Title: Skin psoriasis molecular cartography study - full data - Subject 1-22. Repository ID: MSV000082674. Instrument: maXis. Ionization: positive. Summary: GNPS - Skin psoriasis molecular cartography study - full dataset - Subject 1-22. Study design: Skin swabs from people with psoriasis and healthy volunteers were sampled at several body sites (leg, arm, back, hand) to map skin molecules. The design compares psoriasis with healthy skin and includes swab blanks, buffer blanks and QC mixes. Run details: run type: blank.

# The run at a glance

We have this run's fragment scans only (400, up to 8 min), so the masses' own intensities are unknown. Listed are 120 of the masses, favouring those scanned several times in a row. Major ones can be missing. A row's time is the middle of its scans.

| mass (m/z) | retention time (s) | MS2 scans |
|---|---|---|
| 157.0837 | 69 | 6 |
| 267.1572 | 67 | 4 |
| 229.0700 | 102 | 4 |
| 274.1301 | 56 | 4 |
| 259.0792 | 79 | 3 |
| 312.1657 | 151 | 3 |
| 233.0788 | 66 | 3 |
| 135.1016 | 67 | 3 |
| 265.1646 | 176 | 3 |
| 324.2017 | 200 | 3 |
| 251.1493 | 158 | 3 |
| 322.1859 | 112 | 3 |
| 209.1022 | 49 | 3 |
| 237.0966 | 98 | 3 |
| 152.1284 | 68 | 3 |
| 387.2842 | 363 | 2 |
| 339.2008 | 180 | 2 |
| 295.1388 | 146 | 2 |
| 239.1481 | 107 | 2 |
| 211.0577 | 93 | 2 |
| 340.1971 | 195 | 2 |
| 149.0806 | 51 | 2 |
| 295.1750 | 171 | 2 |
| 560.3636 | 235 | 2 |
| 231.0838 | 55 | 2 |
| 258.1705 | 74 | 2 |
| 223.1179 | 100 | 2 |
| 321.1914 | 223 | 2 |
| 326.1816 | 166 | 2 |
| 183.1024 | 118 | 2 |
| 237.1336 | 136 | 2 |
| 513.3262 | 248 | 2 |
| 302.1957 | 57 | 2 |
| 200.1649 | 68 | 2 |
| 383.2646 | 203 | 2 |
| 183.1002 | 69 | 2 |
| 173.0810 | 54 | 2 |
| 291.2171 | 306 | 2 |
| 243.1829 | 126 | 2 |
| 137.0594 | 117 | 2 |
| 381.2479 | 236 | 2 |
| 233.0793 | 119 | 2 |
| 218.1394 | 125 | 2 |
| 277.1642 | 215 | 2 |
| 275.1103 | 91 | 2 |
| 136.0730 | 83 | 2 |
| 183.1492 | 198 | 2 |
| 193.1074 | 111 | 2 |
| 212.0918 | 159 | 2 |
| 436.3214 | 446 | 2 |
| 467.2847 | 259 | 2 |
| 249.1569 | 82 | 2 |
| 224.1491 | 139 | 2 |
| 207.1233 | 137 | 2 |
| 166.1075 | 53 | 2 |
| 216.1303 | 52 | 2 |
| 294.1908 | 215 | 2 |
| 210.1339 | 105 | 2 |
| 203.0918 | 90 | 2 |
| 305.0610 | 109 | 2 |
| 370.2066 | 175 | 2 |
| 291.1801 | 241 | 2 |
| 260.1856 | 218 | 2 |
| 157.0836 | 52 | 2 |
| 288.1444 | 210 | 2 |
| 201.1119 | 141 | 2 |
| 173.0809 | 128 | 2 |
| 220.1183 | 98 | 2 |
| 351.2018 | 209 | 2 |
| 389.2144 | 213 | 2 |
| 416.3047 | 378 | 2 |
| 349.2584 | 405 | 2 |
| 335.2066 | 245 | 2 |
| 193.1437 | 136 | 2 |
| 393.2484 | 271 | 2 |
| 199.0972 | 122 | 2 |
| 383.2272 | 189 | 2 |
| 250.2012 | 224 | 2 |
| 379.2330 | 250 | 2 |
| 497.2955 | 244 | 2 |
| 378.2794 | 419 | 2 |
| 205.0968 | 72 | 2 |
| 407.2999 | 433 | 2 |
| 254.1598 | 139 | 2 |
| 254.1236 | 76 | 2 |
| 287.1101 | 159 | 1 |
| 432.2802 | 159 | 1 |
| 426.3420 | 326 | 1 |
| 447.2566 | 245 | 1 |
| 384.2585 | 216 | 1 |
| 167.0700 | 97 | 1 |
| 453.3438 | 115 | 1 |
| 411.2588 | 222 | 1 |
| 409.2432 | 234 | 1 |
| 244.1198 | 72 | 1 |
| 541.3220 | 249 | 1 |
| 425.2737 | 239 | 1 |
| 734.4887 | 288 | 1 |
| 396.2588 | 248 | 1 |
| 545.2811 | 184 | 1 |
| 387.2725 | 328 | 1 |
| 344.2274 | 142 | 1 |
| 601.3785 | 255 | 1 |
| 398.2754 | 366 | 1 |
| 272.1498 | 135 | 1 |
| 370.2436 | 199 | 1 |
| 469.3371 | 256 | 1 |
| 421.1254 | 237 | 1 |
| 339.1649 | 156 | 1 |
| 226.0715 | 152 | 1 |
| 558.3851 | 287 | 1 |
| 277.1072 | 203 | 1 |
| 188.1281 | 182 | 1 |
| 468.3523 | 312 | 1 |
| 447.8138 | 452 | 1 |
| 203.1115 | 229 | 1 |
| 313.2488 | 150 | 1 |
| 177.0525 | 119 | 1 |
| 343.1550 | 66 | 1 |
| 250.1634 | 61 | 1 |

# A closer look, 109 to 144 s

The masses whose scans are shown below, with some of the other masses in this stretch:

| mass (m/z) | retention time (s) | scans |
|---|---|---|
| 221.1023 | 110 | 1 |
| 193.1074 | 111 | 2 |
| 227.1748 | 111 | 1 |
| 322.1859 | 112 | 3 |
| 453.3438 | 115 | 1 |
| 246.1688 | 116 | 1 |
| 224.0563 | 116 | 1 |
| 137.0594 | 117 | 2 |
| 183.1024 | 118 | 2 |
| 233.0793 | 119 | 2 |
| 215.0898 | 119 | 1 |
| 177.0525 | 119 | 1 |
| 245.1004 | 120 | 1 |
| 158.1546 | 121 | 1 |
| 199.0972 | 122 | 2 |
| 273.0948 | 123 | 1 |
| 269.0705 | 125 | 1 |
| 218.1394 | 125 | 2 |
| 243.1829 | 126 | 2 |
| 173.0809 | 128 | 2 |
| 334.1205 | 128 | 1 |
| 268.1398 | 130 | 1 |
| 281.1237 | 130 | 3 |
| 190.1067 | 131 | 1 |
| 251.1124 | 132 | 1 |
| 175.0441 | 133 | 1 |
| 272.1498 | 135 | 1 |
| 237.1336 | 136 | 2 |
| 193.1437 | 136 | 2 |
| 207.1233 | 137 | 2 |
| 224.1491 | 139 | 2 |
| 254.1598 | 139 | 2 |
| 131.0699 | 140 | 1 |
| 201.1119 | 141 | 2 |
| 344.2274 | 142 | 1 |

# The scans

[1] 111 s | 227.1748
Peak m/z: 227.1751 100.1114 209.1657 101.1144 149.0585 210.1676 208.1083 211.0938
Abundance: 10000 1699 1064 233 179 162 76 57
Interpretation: Tentatively 1,8-diazacyclotetradecane-2,7-dione, O=C1CCCCC(=O)NCCCCCCN1 (C12H22N2O2, [M+H]+).
Chance of each structure for C12H22N2O2 [M+H]+: 1,8-diazacyclotetradecane-2,7-dione, O=C1CCCCC(=O)NCCCCCCN1 (0.62) | something else (0.38)
Peaks: 227.1751 = C12H23N2O2+ (precursor) | 209.1657 = C12H21N2O+ loss of H2O | 100.1114 = C6H14N+

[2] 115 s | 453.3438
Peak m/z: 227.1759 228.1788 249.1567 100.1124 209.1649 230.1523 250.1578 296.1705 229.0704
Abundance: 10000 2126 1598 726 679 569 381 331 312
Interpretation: Comes out with scan 1, and together they fit one molecule, C12H22N2O2, as [M+H]+ there and [2M+H]+ here. So this ion is probably C24H45N4O4+.
Peaks: 249.1567 = C9H21N4O4+ | 227.1759 = C12H23N2O2+ | 209.1649 = C12H21N2O+ | 100.1124 = C6H14N+

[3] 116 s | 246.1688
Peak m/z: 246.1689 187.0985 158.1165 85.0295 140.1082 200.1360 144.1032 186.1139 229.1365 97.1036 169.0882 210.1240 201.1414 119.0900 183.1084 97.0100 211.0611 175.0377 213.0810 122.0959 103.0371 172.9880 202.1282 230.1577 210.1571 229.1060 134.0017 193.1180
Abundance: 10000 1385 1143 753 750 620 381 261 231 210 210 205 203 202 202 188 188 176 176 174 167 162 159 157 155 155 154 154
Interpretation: No confident match or formula.

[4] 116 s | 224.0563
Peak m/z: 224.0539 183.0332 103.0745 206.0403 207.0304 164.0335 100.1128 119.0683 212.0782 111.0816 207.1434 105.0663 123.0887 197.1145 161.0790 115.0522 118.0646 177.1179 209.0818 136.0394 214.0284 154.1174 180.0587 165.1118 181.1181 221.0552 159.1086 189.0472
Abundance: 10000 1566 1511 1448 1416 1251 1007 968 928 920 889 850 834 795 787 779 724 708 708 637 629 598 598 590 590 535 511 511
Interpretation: Precursor loses NH3 to 207.0304. By mass alone: 118.0646 C8H8N+.

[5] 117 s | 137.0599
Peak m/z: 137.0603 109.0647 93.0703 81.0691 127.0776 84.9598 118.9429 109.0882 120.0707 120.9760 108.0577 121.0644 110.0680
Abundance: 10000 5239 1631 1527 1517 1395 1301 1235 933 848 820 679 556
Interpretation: Ion C8H9O2+, likely [M+H]+ of C8H8O2; structure open.
Chance of each structure for C8H8O2 [M+H]+: alpha-Methyl-2-furanacrolein, CC(C=O)=Cc1ccco1 (0.17) | 5,6-dihydro-4H-cyclopenta[b]furan-4-carbaldehyde, O=CC1CCc2occc21 (0.10) | 2,3-bis(ethenyl)but-2-enedial, C=CC(C=O)=C(C=C)C=O (0.07) | something else (0.66)
Peaks: 137.0603 = C8H9O2+ (precursor) | 109.0647 = C7H9O+ loss of CO | 108.0577 = C7H8O+• | 93.0703 = C7H9+ loss of CO2 | 81.0691 = C6H9+ loss of C2O2

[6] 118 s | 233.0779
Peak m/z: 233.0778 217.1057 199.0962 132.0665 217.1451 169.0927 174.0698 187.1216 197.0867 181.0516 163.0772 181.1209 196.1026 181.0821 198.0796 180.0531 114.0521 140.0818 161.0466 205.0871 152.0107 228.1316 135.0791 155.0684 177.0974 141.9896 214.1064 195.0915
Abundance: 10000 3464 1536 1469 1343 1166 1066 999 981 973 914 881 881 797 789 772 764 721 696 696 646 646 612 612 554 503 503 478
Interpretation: Ion formula probably C11H14NaO4+. The call may need more than this one scan.

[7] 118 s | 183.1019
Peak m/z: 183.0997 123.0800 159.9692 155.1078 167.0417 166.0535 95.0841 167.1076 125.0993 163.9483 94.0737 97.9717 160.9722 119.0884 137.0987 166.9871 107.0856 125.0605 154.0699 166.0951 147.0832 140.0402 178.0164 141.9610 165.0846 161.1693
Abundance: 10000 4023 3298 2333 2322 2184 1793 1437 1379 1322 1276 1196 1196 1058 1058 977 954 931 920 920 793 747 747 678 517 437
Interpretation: Precursor loses CO to 155.1078, C2H4O2 to 123.0800. By mass alone: 155.1078 C9H15O2+, 125.0605 C7H9O2+, 107.0856 C8H11+.

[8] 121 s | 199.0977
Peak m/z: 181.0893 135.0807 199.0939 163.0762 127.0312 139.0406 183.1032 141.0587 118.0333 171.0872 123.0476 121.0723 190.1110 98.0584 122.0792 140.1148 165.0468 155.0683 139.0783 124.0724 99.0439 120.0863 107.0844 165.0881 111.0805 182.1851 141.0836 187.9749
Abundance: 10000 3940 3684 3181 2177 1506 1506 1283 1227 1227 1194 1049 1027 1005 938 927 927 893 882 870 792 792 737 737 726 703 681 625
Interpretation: Ion formula probably C10H15O4+.

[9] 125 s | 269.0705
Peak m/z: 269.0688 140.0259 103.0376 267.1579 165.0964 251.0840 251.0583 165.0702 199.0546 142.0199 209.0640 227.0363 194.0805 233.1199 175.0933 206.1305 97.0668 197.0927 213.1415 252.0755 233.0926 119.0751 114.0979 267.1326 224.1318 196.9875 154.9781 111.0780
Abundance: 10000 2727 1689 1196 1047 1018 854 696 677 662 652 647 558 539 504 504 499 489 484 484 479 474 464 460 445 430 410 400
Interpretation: Precursor loses HCl to 233.0926.

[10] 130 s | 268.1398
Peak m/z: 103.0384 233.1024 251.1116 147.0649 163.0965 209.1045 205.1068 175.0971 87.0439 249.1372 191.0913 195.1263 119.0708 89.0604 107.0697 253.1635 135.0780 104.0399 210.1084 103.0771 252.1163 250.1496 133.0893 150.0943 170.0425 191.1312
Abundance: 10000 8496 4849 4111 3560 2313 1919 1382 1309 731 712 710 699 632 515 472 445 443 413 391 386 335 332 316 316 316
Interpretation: Ion C10H22NO7+, likely [M+NH4]+ of C10H18O7; structure open.
Peaks: 251.1116 = C10H19O7+ loss of NH3 | 233.1024 = C10H17O6+ loss of H2O + NH3 | 205.1068 = C9H17O5+ loss of CH5NO2 | 191.0913 = C8H15O5+ loss of C2H7NO2 | 175.0971 = C8H15O4+ loss of C2H7NO3 | 163.0965 = C7H15O4+ | 147.0649 = C6H11O4+ | 119.0708 = C5H11O3+ | 107.0697 = C4H11O3+ | 103.0384 = C4H7O3+ | 89.0604 = C4H9O2+ | 87.0439 = C4H7O2+

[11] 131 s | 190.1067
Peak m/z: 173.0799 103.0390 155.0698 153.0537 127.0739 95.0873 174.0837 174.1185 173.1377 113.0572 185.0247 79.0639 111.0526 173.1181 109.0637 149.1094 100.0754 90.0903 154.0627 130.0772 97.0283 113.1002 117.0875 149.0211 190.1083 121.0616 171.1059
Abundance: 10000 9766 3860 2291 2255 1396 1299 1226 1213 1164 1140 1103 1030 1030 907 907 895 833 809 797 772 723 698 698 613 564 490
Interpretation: Composition C8H16NO4+; not identified further.
Peaks: 190.1083 = C8H16NO4+ (precursor) | 173.0799 = C8H13O4+ loss of NH3 | 155.0698 = C8H11O3+ loss of H2O + NH3 | 109.0637 = C7H9O+ | 103.0390 = C4H7O3+ loss of C4H9NO | 100.0754 = C5H10NO+ loss of C3H6O3 | 97.0283 = C5H5O2+ | 90.0903 = C4H12NO+

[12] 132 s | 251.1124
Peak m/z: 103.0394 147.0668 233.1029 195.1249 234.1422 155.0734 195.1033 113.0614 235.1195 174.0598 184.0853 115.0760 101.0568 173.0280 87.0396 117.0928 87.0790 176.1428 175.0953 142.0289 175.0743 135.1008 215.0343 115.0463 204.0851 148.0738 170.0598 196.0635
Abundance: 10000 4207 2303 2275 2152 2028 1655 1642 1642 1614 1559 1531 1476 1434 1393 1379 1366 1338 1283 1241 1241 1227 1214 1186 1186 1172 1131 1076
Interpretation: Elutes with scan 10, and together they fit one molecule, C10H18O7, as [M+NH4]+ there and [M+H]+ here. That would make the ion C10H19O7+.

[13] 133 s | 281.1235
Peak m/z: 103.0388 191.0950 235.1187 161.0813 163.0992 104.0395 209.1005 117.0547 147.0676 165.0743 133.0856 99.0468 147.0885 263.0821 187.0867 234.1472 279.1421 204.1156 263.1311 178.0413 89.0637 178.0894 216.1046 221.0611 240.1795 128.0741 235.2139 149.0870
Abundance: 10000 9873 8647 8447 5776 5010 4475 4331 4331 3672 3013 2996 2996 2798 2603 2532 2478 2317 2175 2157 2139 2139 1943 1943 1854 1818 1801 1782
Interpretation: Precursor loses CH2O2 to 235.1187. By mass alone: 117.0547 C5H9O3+, 103.0388 C4H7O3+. Tentative formulas, best first: C12H17N4O4+, score 0.23.

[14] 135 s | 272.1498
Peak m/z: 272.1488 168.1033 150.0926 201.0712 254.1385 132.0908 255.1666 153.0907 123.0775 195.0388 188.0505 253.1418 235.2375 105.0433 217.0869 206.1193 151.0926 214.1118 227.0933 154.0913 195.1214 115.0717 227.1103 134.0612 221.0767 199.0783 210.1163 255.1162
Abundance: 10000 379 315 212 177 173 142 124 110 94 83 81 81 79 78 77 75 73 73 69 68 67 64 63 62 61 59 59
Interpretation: Ion formula probably C13H22NO5+. This scan alone may not settle the call.

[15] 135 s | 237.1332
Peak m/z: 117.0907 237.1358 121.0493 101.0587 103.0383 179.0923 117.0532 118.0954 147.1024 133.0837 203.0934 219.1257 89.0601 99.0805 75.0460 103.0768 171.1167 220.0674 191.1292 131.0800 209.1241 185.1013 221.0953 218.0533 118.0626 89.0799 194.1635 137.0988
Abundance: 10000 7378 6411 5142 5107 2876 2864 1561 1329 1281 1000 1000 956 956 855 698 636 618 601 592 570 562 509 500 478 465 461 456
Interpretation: Tentative formulas, best first: C10H21O6+, score 0.91. The first would be C10H20O6 as [M+H]+. If C10H21O6+: fragment formulas: 179.0923 C7H15O5+, 147.1024 C7H15O3+, 121.0493 C4H9O4+, 117.0907 C6H13O2+, 103.0383 C4H7O3+, 101.0587 C5H9O2+, 99.0805 C6H11O+, 89.0601 C4H9O2+.

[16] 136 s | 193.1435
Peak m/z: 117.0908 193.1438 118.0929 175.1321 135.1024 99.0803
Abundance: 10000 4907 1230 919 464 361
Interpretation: Ion C9H21O4+, likely [M+H]+ of C9H20O4; structure open.
Peaks: 193.1438 = C9H21O4+ (precursor) | 175.1321 = C9H19O3+ loss of H2O | 135.1024 = C6H15O3+ loss of C3H6O | 117.0908 = C6H13O2+ loss of C3H8O2

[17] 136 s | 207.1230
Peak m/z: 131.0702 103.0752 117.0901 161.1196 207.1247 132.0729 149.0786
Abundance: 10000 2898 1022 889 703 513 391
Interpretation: Ion C9H19O5+, likely [M+H]+ of C9H18O5; structure open.
Chance of each structure for C9H18O5 [M+H]+: 2-(2-hydroxypropoxy)propyl 2-hydroxypropanoate, CC(O)COC(C)COC(=O)C(C)O (0.17) | CC(O)COCC(C)OC(=O)C(C)O (in silico) (0.03) | CC(O)COC(C)COC(C)C(=O)O (in silico) (0.03) | something else (0.77)
Peaks: 207.1247 = C9H19O5+ (precursor) | 131.0702 = C6H11O3+ loss of C3H8O2 | 117.0901 = C6H13O2+ loss of C3H6O3 | 103.0752 = C5H11O2+

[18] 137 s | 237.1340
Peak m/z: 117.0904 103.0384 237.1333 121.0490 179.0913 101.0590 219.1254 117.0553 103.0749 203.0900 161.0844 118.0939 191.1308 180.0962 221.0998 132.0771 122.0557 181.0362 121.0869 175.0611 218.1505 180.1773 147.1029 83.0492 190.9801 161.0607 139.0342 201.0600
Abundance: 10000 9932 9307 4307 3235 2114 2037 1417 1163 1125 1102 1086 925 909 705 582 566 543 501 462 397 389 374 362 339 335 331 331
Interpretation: Ion C10H21O6+, likely [M+H]+ of C10H20O6; structure open.
Peaks: 237.1333 = C10H21O6+ (precursor) | 203.0900 = C9H15O5+ | 179.0913 = C7H15O5+ loss of C3H6O | 175.0611 = C7H11O5+ | 121.0869 = C5H13O3+ | 121.0490 = C4H9O4+ | 117.0904 = C6H13O2+ | 117.0553 = C5H9O3+ | 103.0749 = C5H11O2+ | 103.0384 = C4H7O3+ | 101.0590 = C5H9O2+

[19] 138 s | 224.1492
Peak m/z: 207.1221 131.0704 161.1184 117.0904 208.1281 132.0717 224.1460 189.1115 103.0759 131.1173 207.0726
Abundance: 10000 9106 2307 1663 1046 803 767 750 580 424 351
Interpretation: Appears at about the same time as scan 17, and together they fit one molecule, C9H18O5, as [M+H]+ there and [M+NH4]+ here. So this ion is probably C9H22NO5+.
Peaks: 207.1221 = C9H19O5+ loss of NH3 | 189.1115 = C9H17O4+ loss of H2O + NH3 | 131.0704 = C6H11O3+ | 117.0904 = C6H13O2+ | 103.0759 = C5H11O2+

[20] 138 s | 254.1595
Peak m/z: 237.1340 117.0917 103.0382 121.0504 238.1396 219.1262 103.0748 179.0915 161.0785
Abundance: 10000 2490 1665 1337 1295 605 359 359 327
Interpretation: Comes out with scan 18, and the two masses fit one molecule, C10H20O6, as [M+H]+ there and [M+NH4]+ here. The ion is then C10H24NO6+.
Peaks: 237.1340 = C10H21O6+ loss of NH3 | 121.0504 = C4H9O4+ | 117.0917 = C6H13O2+ | 103.0382 = C4H7O3+

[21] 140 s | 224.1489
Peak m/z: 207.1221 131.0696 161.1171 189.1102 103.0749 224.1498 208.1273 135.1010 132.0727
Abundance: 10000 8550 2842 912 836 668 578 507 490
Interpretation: Appears at about the same time as scan 17, and together they fit one molecule, C9H18O5, as [M+H]+ there and [M+NH4]+ here. That would make the ion C9H22NO5+.
Peaks: 224.1498 = C9H22NO5+ (precursor) | 207.1221 = C9H19O5+ loss of NH3 | 161.1171 = C8H17O3+ loss of CH5NO2 | 135.1010 = C6H15O3+ loss of C3H7NO2 | 131.0696 = C6H11O3+ | 103.0749 = C5H11O2+

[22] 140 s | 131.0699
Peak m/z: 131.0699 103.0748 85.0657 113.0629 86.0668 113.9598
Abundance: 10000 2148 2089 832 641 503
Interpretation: Ion C6H11O3+, likely [M+H]+ of C6H10O3; structure open.
Peaks: 131.0699 = C6H11O3+ (precursor) | 103.0748 = C5H11O2+ loss of CO | 85.0657 = C5H9O+ loss of CH2O2

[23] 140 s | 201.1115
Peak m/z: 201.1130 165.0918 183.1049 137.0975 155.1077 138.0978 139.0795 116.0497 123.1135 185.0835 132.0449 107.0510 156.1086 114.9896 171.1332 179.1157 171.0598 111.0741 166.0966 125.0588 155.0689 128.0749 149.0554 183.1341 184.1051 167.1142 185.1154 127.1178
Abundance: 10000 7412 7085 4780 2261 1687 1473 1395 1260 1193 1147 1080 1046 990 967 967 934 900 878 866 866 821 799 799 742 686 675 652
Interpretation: Ion C10H17O4+, likely [M+H]+ of C10H16O4; structure open.

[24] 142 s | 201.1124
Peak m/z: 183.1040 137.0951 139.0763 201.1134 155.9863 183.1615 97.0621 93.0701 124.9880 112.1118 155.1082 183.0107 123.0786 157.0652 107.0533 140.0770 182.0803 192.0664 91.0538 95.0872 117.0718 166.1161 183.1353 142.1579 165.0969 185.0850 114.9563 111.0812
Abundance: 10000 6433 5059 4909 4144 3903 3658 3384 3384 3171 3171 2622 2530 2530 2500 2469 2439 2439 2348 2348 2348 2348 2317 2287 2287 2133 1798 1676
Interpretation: Ion formula probably C10H17O4+.

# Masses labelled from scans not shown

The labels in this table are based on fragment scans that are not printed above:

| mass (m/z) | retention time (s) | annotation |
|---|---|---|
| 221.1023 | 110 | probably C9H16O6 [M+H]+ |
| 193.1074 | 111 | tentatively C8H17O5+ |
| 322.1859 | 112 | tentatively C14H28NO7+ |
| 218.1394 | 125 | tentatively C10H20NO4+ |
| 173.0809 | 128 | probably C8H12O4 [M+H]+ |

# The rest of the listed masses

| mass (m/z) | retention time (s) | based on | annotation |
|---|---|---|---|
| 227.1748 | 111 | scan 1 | tentatively 1,8-diazacyclotetradecane-2,7-dione, C12H22N2O2 [M+H]+, usually a lab contaminant |
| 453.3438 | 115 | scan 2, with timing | probably [2M+H]+ of the molecule that gives 227.1748 (tentatively 1,8-diazacyclotetradecane-2,7-dione), usually a lab contaminant |
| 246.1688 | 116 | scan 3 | unknown |
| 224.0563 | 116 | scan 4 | unknown |
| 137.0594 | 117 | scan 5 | probably C8H8O2 [M+H]+ |
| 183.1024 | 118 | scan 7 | unknown |
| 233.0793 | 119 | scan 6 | tentatively C11H14NaO4+ |
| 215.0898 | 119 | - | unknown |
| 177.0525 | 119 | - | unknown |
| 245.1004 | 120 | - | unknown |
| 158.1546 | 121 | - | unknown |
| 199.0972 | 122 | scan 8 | tentatively C10H15O4+ |
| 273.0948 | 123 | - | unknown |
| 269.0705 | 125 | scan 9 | unknown |
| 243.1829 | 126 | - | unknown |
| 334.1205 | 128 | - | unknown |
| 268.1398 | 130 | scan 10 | probably C10H18O7 [M+NH4]+ |
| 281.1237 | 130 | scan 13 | unknown |
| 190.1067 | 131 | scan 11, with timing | probably [M+NH4]+ of the molecule that gives 173.0809 (C8H12O4) |
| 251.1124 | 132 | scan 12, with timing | probably [M+H]+ of the molecule that gives 268.1398 (C10H18O7) |
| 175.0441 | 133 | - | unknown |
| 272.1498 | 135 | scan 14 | tentatively C13H22NO5+ |
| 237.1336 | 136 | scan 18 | probably C10H20O6 [M+H]+ |
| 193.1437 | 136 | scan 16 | probably C9H20O4 [M+H]+ |
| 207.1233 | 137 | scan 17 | probably C9H18O5 [M+H]+ |
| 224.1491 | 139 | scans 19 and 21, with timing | probably [M+NH4]+ of the molecule that gives 207.1233 (C9H18O5) |
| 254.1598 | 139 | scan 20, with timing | probably [M+NH4]+ of the molecule that gives 237.1336 (C10H20O6) |
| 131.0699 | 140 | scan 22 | probably C6H10O3 [M+H]+ |
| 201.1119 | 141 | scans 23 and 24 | probably C10H16O4 [M+H]+ |
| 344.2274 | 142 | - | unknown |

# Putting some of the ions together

- At 111 s, 2 masses probably come from one molecule, tentatively 1,8-diazacyclotetradecane-2,7-dione (C12H22N2O2), usually a lab contaminant: 227.1748 [M+H]+ and 453.3438 [2M+H]+.
- At 128 s, 2 masses probably come from one molecule, C8H12O4: 173.0809 [M+H]+ and 190.1067 [M+NH4]+.
- At 130 s, 2 masses probably come from one molecule, C10H18O7: 268.1398 [M+NH4]+ and 251.1124 [M+H]+.
- At 136 s, 2 masses probably come from one molecule, C10H20O6: 237.1336 [M+H]+ and 254.1598 [M+NH4]+.
- At 137 s, 2 masses probably come from one molecule, C9H18O5: 207.1233 [M+H]+ and 224.1491 [M+NH4]+.